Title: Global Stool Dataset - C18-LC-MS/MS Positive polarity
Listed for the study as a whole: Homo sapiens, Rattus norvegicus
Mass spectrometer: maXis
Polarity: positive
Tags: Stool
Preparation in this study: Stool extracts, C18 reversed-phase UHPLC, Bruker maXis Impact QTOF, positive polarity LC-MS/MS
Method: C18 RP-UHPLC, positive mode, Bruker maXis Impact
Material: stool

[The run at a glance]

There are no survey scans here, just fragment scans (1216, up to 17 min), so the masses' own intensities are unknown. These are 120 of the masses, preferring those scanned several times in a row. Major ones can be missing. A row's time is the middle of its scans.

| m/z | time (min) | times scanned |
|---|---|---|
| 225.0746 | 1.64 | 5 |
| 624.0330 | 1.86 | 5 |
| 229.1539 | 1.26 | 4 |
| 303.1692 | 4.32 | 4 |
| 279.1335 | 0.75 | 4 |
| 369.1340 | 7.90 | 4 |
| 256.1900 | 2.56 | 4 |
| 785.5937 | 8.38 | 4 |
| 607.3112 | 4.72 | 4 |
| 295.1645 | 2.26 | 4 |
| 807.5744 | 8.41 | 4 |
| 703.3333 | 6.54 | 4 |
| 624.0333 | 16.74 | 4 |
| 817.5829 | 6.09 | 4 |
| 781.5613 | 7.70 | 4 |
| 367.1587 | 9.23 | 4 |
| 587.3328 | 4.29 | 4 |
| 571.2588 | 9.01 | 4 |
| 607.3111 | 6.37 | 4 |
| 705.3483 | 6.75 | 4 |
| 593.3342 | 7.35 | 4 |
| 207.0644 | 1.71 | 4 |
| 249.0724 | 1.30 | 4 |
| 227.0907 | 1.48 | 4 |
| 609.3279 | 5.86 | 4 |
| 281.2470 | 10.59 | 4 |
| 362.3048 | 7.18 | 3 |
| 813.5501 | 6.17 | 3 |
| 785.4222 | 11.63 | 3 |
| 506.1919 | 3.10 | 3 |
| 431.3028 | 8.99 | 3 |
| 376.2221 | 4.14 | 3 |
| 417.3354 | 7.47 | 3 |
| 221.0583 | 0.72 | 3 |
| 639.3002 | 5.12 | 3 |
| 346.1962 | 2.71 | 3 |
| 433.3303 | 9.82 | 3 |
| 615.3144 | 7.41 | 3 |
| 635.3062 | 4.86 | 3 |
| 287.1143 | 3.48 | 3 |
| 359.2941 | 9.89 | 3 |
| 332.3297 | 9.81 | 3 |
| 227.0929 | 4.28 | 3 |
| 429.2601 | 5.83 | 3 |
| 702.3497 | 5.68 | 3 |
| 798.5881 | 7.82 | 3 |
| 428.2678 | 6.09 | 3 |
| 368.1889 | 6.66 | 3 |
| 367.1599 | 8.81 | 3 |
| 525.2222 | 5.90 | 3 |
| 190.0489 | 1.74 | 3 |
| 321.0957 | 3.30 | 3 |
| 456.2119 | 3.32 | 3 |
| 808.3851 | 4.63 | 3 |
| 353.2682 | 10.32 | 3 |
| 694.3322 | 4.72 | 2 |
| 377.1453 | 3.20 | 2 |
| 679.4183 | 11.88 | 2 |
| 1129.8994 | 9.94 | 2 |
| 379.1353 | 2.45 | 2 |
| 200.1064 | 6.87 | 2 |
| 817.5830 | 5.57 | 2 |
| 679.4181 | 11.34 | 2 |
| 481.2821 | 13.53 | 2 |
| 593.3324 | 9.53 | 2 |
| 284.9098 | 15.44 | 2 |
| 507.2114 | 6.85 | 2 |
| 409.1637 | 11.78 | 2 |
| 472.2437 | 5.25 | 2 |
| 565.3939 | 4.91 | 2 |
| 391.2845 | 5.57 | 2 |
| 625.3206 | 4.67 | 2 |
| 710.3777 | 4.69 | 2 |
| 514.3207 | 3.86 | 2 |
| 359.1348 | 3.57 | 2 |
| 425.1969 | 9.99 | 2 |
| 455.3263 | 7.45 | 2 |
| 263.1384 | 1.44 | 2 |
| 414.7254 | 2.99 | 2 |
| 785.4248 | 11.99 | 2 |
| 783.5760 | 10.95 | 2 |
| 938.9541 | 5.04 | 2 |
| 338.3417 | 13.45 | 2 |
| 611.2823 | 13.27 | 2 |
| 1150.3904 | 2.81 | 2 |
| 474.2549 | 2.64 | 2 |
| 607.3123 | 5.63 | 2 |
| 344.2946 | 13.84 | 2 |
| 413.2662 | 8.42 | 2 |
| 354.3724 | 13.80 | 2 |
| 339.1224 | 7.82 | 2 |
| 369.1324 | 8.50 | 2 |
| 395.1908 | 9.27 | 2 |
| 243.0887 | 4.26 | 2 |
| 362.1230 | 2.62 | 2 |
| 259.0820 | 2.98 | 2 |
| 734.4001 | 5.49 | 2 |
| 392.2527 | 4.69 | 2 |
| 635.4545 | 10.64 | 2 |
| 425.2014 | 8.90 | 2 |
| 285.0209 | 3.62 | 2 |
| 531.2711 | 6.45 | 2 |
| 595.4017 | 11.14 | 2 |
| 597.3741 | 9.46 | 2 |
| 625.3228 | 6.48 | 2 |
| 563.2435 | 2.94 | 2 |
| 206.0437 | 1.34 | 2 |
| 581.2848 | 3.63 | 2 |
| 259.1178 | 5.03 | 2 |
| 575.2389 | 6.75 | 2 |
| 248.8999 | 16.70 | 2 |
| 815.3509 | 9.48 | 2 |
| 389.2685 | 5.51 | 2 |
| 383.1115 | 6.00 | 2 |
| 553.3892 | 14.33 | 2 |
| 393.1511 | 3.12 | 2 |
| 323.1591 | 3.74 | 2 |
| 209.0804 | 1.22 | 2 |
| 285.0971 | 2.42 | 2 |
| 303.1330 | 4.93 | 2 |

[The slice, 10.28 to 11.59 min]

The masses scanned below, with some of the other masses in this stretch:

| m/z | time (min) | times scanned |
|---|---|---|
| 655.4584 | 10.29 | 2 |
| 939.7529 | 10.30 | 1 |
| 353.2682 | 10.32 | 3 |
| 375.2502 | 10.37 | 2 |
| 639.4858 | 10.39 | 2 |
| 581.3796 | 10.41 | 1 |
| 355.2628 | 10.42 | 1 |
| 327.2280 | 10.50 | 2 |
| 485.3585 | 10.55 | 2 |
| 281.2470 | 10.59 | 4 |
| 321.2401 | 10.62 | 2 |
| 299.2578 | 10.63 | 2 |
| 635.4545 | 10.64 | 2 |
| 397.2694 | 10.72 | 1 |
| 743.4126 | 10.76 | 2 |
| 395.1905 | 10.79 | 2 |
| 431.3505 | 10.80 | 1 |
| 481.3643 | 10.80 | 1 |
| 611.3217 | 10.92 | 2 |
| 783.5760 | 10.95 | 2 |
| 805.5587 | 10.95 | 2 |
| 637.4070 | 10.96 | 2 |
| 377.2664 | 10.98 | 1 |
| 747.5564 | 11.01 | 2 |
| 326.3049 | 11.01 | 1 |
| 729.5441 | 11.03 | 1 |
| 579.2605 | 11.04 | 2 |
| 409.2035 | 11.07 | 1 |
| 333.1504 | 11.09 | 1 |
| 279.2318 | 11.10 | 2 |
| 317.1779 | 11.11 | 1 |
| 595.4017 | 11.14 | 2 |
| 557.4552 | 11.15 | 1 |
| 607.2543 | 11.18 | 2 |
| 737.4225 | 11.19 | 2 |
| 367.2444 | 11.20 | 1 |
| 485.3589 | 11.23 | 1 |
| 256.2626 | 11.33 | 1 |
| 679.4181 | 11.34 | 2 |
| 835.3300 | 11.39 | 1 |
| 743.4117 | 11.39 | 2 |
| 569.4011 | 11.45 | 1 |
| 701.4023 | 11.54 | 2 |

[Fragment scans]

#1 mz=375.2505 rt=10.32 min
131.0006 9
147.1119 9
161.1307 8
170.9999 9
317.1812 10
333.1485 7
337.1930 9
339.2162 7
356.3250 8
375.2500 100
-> Tentative composition C23H35O4+. A better scan would help confirm this.

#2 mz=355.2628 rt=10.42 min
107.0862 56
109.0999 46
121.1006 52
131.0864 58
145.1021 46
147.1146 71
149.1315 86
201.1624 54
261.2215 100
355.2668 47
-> Ion formula C24H35O2+; adduct and structure open.

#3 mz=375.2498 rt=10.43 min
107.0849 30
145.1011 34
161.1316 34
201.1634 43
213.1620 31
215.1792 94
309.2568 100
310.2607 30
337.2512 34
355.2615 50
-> Tentative composition C21H36NaO4+. This ion alone may not settle the call. Estimated probability 0.87.
Annotated peaks:
m/z 215.1792 C16H23+
m/z 201.1634 C15H21+
m/z 161.1316 C12H17+
m/z 145.1011 C11H13+
m/z 107.0849 C8H11+

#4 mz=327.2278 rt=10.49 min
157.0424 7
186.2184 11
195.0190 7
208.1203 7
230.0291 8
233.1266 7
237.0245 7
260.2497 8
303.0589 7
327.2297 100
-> Tentative composition C20H32NaO2+. A better scan would help confirm this.

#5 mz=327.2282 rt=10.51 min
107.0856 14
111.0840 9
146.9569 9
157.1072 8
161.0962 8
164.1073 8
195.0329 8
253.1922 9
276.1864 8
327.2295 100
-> Tentative composition C20H32NaO2+. A better scan would help confirm this.

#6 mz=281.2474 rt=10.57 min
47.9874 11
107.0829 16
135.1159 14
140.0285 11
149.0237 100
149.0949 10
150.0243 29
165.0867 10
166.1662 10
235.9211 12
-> Tentative composition C18H33O2+. Some main peaks are unassigned, so the spectrum may be mixed.

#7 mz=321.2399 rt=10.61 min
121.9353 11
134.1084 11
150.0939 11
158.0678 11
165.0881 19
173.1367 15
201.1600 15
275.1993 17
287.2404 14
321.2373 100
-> Tentative composition C18H34NaO3+. This ion alone may not settle the call.

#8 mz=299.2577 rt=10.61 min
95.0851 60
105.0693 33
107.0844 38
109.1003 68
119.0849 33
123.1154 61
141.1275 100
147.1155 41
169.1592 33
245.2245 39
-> Tentatively 10-Oxooctadecanoic acid, CCCCCCCCC(=O)CCCCCCCCC(=O)O (C18H34O3, [M+H]+). Estimated probability 0.60.
Chance of each structure for C18H34O3 [M+H]+:
0.60 10-Oxooctadecanoic acid, CCCCCCCCC(=O)CCCCCCCCC(=O)O
0.40 other
Annotated peaks:
m/z 245.2245 C18H29+ loss of 3 H2O
m/z 147.1155 C11H15+
m/z 141.1275 C9H17O+ loss of C9H18O2
m/z 123.1154 C9H15+ loss of C9H20O3
m/z 119.0849 C9H11+
m/z 109.1003 C8H13+ loss of C10H22O3
m/z 107.0844 C8H11+
m/z 105.0693 C8H9+
m/z 95.0851 C7H11+

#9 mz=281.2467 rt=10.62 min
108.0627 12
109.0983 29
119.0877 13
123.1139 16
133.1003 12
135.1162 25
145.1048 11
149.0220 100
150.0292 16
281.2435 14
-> Tentative composition C18H33O2+. Some main peaks are unassigned, so the spectrum may be mixed.

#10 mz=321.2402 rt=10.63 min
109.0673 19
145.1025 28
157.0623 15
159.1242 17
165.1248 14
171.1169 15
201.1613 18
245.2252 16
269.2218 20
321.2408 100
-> Elutes with scan 8, and the two masses fit one molecule, C18H34O3, as [M+H]+ there and [M+Na]+ here. Without that clue: Tentative composition C20H33O3+. A better scan would help confirm this. Some main peaks are unassigned, so the spectrum may be mixed.

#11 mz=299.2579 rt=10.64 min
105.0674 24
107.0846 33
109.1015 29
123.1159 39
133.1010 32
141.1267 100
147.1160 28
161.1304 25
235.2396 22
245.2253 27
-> Tentatively 10-Oxooctadecanoic acid, CCCCCCCCC(=O)CCCCCCCCC(=O)O (C18H34O3, [M+H]+). Estimated probability 0.58.
Chance of each structure for C18H34O3 [M+H]+:
0.58 10-Oxooctadecanoic acid, CCCCCCCCC(=O)CCCCCCCCC(=O)O
0.42 other
Annotated peaks:
m/z 245.2253 C18H29+ loss of 3 H2O
m/z 147.1160 C11H15+
m/z 141.1267 C9H17O+ loss of C9H18O2
m/z 133.1010 C10H13+
m/z 123.1159 C9H15+ loss of C9H20O3
m/z 109.1015 C8H13+ loss of C10H22O3
m/z 107.0846 C8H11+

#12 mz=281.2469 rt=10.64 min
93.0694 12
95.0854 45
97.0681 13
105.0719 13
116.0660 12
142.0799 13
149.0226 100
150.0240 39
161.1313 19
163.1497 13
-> Tentative composition C18H33O2+. Some main peaks are unassigned, so the spectrum may be mixed.

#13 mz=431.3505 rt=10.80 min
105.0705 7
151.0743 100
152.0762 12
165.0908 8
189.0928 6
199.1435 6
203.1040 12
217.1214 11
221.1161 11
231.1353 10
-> Tentative composition C28H47O3+. Estimated probability 0.55.
Annotated peaks:
m/z 221.1161 C13H17O3+
m/z 217.1214 C14H17O2+
m/z 165.0908 C10H13O2+
m/z 151.0743 C9H11O2+

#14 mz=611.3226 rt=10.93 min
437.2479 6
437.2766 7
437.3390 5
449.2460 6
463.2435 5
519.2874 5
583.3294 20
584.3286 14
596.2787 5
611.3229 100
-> No confident formula. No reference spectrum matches.

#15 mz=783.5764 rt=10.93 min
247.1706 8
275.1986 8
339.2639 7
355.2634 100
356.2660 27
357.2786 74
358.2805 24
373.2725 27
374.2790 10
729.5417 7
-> Tentative composition C48H79O8+. A better scan would help confirm this.

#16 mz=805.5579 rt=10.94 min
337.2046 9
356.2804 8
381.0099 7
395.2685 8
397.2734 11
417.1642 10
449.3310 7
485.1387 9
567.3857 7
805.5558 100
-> Tentative composition C48H78NaO8+. This ion alone may not settle the call.

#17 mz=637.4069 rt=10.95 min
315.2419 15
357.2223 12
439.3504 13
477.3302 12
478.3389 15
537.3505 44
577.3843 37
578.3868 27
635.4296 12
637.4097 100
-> Mass differences fit C2H4O2 to 577.3843. No confident formula. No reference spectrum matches.

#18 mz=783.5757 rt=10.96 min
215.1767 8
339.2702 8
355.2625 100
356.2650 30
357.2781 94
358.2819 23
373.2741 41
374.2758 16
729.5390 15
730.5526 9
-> Likely formula C48H78O8 ([M+H]+, ion C48H79O8+). A better scan would help confirm this. Estimated probability 0.71.
Chance of each structure for C48H78O8 [M+H]+:
0.22 CC(CCC(=O)OC1CCC2(C)C(C1)CC(O)C1C2CC(O)C2(C)C(C(C)CCC(=O)O)CCC12)C1CCC2C3CCC4CC(O)CCC4(C)C3CC(O)C12C
0.03 CC(CCC(=O)O)C1CCC2C3C(O)CC4CC(OC(=O)CCC(C)C5CCC6C7C(O)CC8CC(O)CCC8(C)C7CC(O)C56C)CCC4(C)C3CCC12C
0.03 CC(CCC(=O)OC1CCC2(C)C(C1)CC(O)C1C2CC(O)C2(C)C(C(C)CCC(=O)O)CCC12)C1CCC2C3C(O)CC4CC(O)CCC4(C)C3CCC12C
0.72 other
Annotated peaks:
m/z 729.5390 C48H73O5+ loss of 3 H2O
m/z 357.2781 C24H37O2+
m/z 355.2625 C24H35O2+

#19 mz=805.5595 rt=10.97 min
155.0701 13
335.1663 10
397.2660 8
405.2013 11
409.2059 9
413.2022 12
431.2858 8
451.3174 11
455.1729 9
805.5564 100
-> Elutes with scan 18, and the two masses fit one molecule, C48H78O8, as [M+H]+ there and [M+Na]+ here. The ion is then C48H78NaO8+.

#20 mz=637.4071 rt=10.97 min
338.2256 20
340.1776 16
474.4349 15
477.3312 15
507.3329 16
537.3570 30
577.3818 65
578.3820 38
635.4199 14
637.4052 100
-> Tentative composition C37H58NaO7+.

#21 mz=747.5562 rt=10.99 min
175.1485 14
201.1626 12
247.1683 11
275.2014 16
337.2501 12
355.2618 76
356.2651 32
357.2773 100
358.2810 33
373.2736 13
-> Appears at about the same time as scan 18, and the two masses fit one molecule, C48H78O8, as [M+H]+ there and [M+H-2H2O]+ here. Tentatively CC(CCC(=O)O)C1CCC2C3C(O)CC4CC(OC(=O)CCC(C)C5CCC6C7C(O)CC8CC(O)CCC8(C)C7CC(O)C56C)CCC4(C)C3CCC12C or a related isomer (C48H78O8, [M+H-2H2O]+). Estimated probability 0.50.
Annotated peaks:
m/z 373.2736 C24H37O3+
m/z 357.2773 C24H37O2+
m/z 355.2618 C24H35O2+
m/z 337.2501 C24H33O+
m/z 247.1683 C16H23O2+
m/z 201.1626 C15H21+

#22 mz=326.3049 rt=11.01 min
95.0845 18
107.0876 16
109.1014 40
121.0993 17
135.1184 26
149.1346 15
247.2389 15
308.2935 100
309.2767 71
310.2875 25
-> Ion formula C20H40NO2+; adduct and structure open.

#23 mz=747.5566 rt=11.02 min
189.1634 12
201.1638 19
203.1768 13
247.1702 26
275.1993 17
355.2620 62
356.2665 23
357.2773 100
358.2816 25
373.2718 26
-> Elutes with scan 18, and together they fit one molecule, C48H78O8, as [M+H]+ there and [M+H-2H2O]+ here. Tentatively CC(CCC(=O)O)C1CCC2C3C(O)CC4CC(OC(=O)CCC(C)C5CCC6C7C(O)CC8CC(O)CCC8(C)C7CC(O)C56C)CCC4(C)C3CCC12C or a related isomer (C48H78O8, [M+H-2H2O]+). Estimated probability 0.50.
Annotated peaks:
m/z 373.2718 C24H37O3+
m/z 357.2773 C24H37O2+
m/z 355.2620 C24H35O2+
m/z 275.1993 C18H27O2+
m/z 201.1638 C15H21+
m/z 189.1634 C14H21+

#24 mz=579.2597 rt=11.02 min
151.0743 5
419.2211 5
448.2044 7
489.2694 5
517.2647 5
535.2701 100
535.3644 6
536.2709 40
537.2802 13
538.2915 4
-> Tentative composition C34H35N4O5+. Estimated probability 0.68. Likely class: Tetrapyrroles and derivatives.
Chance of each structure for C34H34N4O5 [M+H]+:
0.40 C=Cc1c(C)c2[nH]c1=Cc1[nH]c(c(CC)c1C)C=c1[nH]c3c(c1C)C(=O)C(C(=O)O)C=3c1[nH]c(c(C)c1CCC(=O)O)C=2
0.60 other
Annotated peaks:
m/z 535.2701 C33H35N4O3+ loss of CO2
m/z 151.0743 C9H11O2+

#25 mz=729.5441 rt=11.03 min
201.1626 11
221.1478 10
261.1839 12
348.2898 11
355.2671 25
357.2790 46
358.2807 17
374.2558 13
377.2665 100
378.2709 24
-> Tentative composition C48H73O5+. This ion alone may not settle the call.

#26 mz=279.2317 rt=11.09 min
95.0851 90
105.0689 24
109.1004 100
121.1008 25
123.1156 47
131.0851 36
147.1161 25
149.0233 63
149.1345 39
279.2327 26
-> Ion formula C18H31O2+; adduct and structure open. Estimated probability 1.00.
Annotated peaks:
m/z 279.2327 precursor
m/z 147.1161 C11H15+ loss of C7H16O2
m/z 131.0851 C10H11+
m/z 123.1156 C9H15+ loss of C9H16O2
m/z 121.1008 C9H13+ loss of C9H18O2
m/z 109.1004 C8H13+ loss of C10H18O2
m/z 105.0689 C8H9+ loss of C10H22O2
m/z 95.0851 C7H11+ loss of C11H20O2

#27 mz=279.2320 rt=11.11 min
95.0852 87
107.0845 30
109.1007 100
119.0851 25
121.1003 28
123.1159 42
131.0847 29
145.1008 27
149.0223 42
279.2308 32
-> Likely the lipid FA 18:3 (C18H30O2, [M+H]+). Estimated probability 0.77.
Annotated peaks:
m/z 279.2308 precursor
m/z 145.1008 C11H13+
m/z 131.0847 C10H11+
m/z 123.1159 C9H15+ loss of C9H16O2
m/z 121.1003 C9H13+ loss of C9H18O2
m/z 119.0851 C9H11+ loss of C9H20O2
m/z 109.1007 C8H13+ loss of C10H18O2
m/z 107.0845 C8H11+ loss of C10H20O2
m/z 95.0852 C7H11+ loss of C11H20O2

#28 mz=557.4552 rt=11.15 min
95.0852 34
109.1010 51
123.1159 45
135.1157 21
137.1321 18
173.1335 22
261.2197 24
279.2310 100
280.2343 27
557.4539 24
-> Comes out with scan 27, and together they fit one molecule, C18H30O2, as [M+H]+ there and [2M+H]+ here. That would make the ion C36H61O4+.
Annotated peaks:
m/z 557.4539 precursor
m/z 279.2310 C18H31O2+
m/z 261.2197 C18H29O+
m/z 137.1321 C10H17+
m/z 135.1157 C10H15+
m/z 123.1159 C9H15+
m/z 109.1010 C8H13+
m/z 95.0852 C7H11+

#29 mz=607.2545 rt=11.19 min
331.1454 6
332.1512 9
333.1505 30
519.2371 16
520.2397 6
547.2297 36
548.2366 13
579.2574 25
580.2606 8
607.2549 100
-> Tentative composition C35H35N4O6+. Estimated probability 0.52.
Annotated peaks:
m/z 607.2549 precursor
m/z 579.2574 C34H35N4O5+ loss of CO
m/z 548.2366 C33H32N4O4+•
m/z 547.2297 C33H31N4O4+ loss of C2H4O2
m/z 519.2371 C32H31N4O3+ loss of C3H4O3
m/z 333.1505 C25H19N+•
m/z 332.1512 C21H20N2O2+•
m/z 331.1454 C26H19+

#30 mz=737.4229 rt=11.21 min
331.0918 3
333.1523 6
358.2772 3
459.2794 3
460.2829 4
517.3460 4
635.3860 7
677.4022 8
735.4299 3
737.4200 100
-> Tentative composition C41H62NaO10+.

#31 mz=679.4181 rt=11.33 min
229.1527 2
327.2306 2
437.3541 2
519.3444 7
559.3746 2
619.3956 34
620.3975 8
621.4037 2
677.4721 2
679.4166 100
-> Tentative composition C39H60NaO8+. Estimated probability 0.73.
Annotated peaks:
m/z 679.4166 precursor
m/z 327.2306 C22H31O2+

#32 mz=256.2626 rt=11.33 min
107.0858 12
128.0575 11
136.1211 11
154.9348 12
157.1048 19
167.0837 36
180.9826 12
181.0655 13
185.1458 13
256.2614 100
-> Tentative composition C16H34NO+. A better scan would help confirm this. Some main peaks are unassigned, so the spectrum may be mixed.

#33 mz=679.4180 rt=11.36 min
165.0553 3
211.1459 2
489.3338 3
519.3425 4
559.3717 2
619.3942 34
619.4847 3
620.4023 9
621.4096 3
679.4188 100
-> Tentative composition C39H60NaO8+. Estimated probability 0.80.
Annotated peaks:
m/z 679.4188 precursor
m/z 619.3942 C37H56NaO6+ loss of C2H4O2
m/z 559.3717 C35H52NaO4+ loss of C4H8O4

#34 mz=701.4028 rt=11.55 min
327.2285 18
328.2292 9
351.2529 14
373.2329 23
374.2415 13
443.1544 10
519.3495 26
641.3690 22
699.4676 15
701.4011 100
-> Tentative composition C41H58NaO8+. A better scan would help confirm this.

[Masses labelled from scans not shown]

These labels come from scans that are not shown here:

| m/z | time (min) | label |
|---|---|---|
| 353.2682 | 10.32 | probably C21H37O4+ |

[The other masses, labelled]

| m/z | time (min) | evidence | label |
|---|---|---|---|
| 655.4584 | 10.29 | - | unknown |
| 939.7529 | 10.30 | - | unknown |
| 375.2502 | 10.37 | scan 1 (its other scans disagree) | tentatively C23H35O4+ |
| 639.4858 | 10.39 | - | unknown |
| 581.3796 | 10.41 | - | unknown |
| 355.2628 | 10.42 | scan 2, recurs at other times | probably C24H35O2+ (perhaps background, or a peak's tail) |
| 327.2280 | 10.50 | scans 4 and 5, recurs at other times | tentatively C20H32NaO2+ (perhaps background, or a peak's tail) |
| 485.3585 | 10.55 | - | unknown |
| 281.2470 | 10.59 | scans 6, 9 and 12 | tentatively C18H33O2+ (the spectrum may be mixed) |
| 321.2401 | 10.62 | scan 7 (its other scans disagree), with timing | probably [M+Na]+ of the molecule that gives 299.2578 (tentatively 10-Oxooctadecanoic acid) |
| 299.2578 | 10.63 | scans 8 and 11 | tentatively 10-Oxooctadecanoic acid, C18H34O3 [M+H]+ |
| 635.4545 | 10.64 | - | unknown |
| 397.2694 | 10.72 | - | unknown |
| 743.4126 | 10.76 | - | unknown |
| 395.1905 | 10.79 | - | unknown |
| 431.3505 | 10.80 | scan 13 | tentatively C28H47O3+ |
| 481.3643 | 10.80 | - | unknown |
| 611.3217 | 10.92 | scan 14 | unknown |
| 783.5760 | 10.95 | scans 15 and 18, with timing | probably [M+H]+ of the molecule that gives 747.5564 (C48H78O8) |
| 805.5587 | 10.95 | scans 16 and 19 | tentatively C48H78NaO8+ |
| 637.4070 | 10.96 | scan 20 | tentatively C37H58NaO7+ |
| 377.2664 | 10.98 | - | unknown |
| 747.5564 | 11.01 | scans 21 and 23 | tentatively CC(CCC(=O)O)C1CCC2C3C(O)CC4CC(OC(=O)CCC(C)C5CCC6C7C(O)CC8CC(O)CCC8(C)C7CC(O)C56C)CCC4(C)C3CCC12C or an isomer, C48H78O8 [M+H-2H2O]+ |
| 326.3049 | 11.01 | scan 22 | probably C20H40NO2+ |
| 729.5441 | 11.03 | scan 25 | tentatively C48H73O5+ |
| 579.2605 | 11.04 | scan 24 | tentatively C34H35N4O5+ |
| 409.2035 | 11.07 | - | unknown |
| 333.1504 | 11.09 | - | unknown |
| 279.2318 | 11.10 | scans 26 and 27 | likely FA 18:3, C18H30O2 [M+H]+ |
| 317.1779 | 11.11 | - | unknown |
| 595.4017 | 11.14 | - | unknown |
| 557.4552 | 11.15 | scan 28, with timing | probably [2M+H]+ of the molecule that gives 279.2318 (likely FA 18:3) |
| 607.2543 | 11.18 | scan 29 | tentatively C35H35N4O6+ |
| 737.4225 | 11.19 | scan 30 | tentatively C41H62NaO10+ |
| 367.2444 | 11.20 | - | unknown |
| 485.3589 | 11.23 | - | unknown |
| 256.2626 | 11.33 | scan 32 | tentatively C16H34NO+ (the spectrum may be mixed) |
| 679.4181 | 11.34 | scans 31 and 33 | tentatively C39H60NaO8+ |
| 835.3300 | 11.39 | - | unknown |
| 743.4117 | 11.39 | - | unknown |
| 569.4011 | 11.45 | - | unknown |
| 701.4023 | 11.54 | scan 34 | tentatively C41H58NaO8+ |

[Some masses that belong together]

- At 10.63 min, 2 masses probably come from one molecule, tentatively 10-Oxooctadecanoic acid (C18H34O3): 299.2578 [M+H]+ and 321.2401 [M+Na]+.
- At 11.01 min, 2 masses probably come from one molecule, tentatively CC(CCC(=O)O)C1CCC2C3C(O)CC4CC(OC(=O)CCC(C)C5CCC6C7C(O)CC8CC(O)CCC8(C)C7CC(O)C56C)CCC4(C)C3CCC12C or an isomer (C48H78O8): 747.5564 [M+H-2H2O]+ and 783.5760 [M+H]+.
- At 11.10 min, 2 masses probably come from one molecule, likely FA 18:3 (C18H30O2): 279.2318 [M+H]+ and 557.4552 [2M+H]+.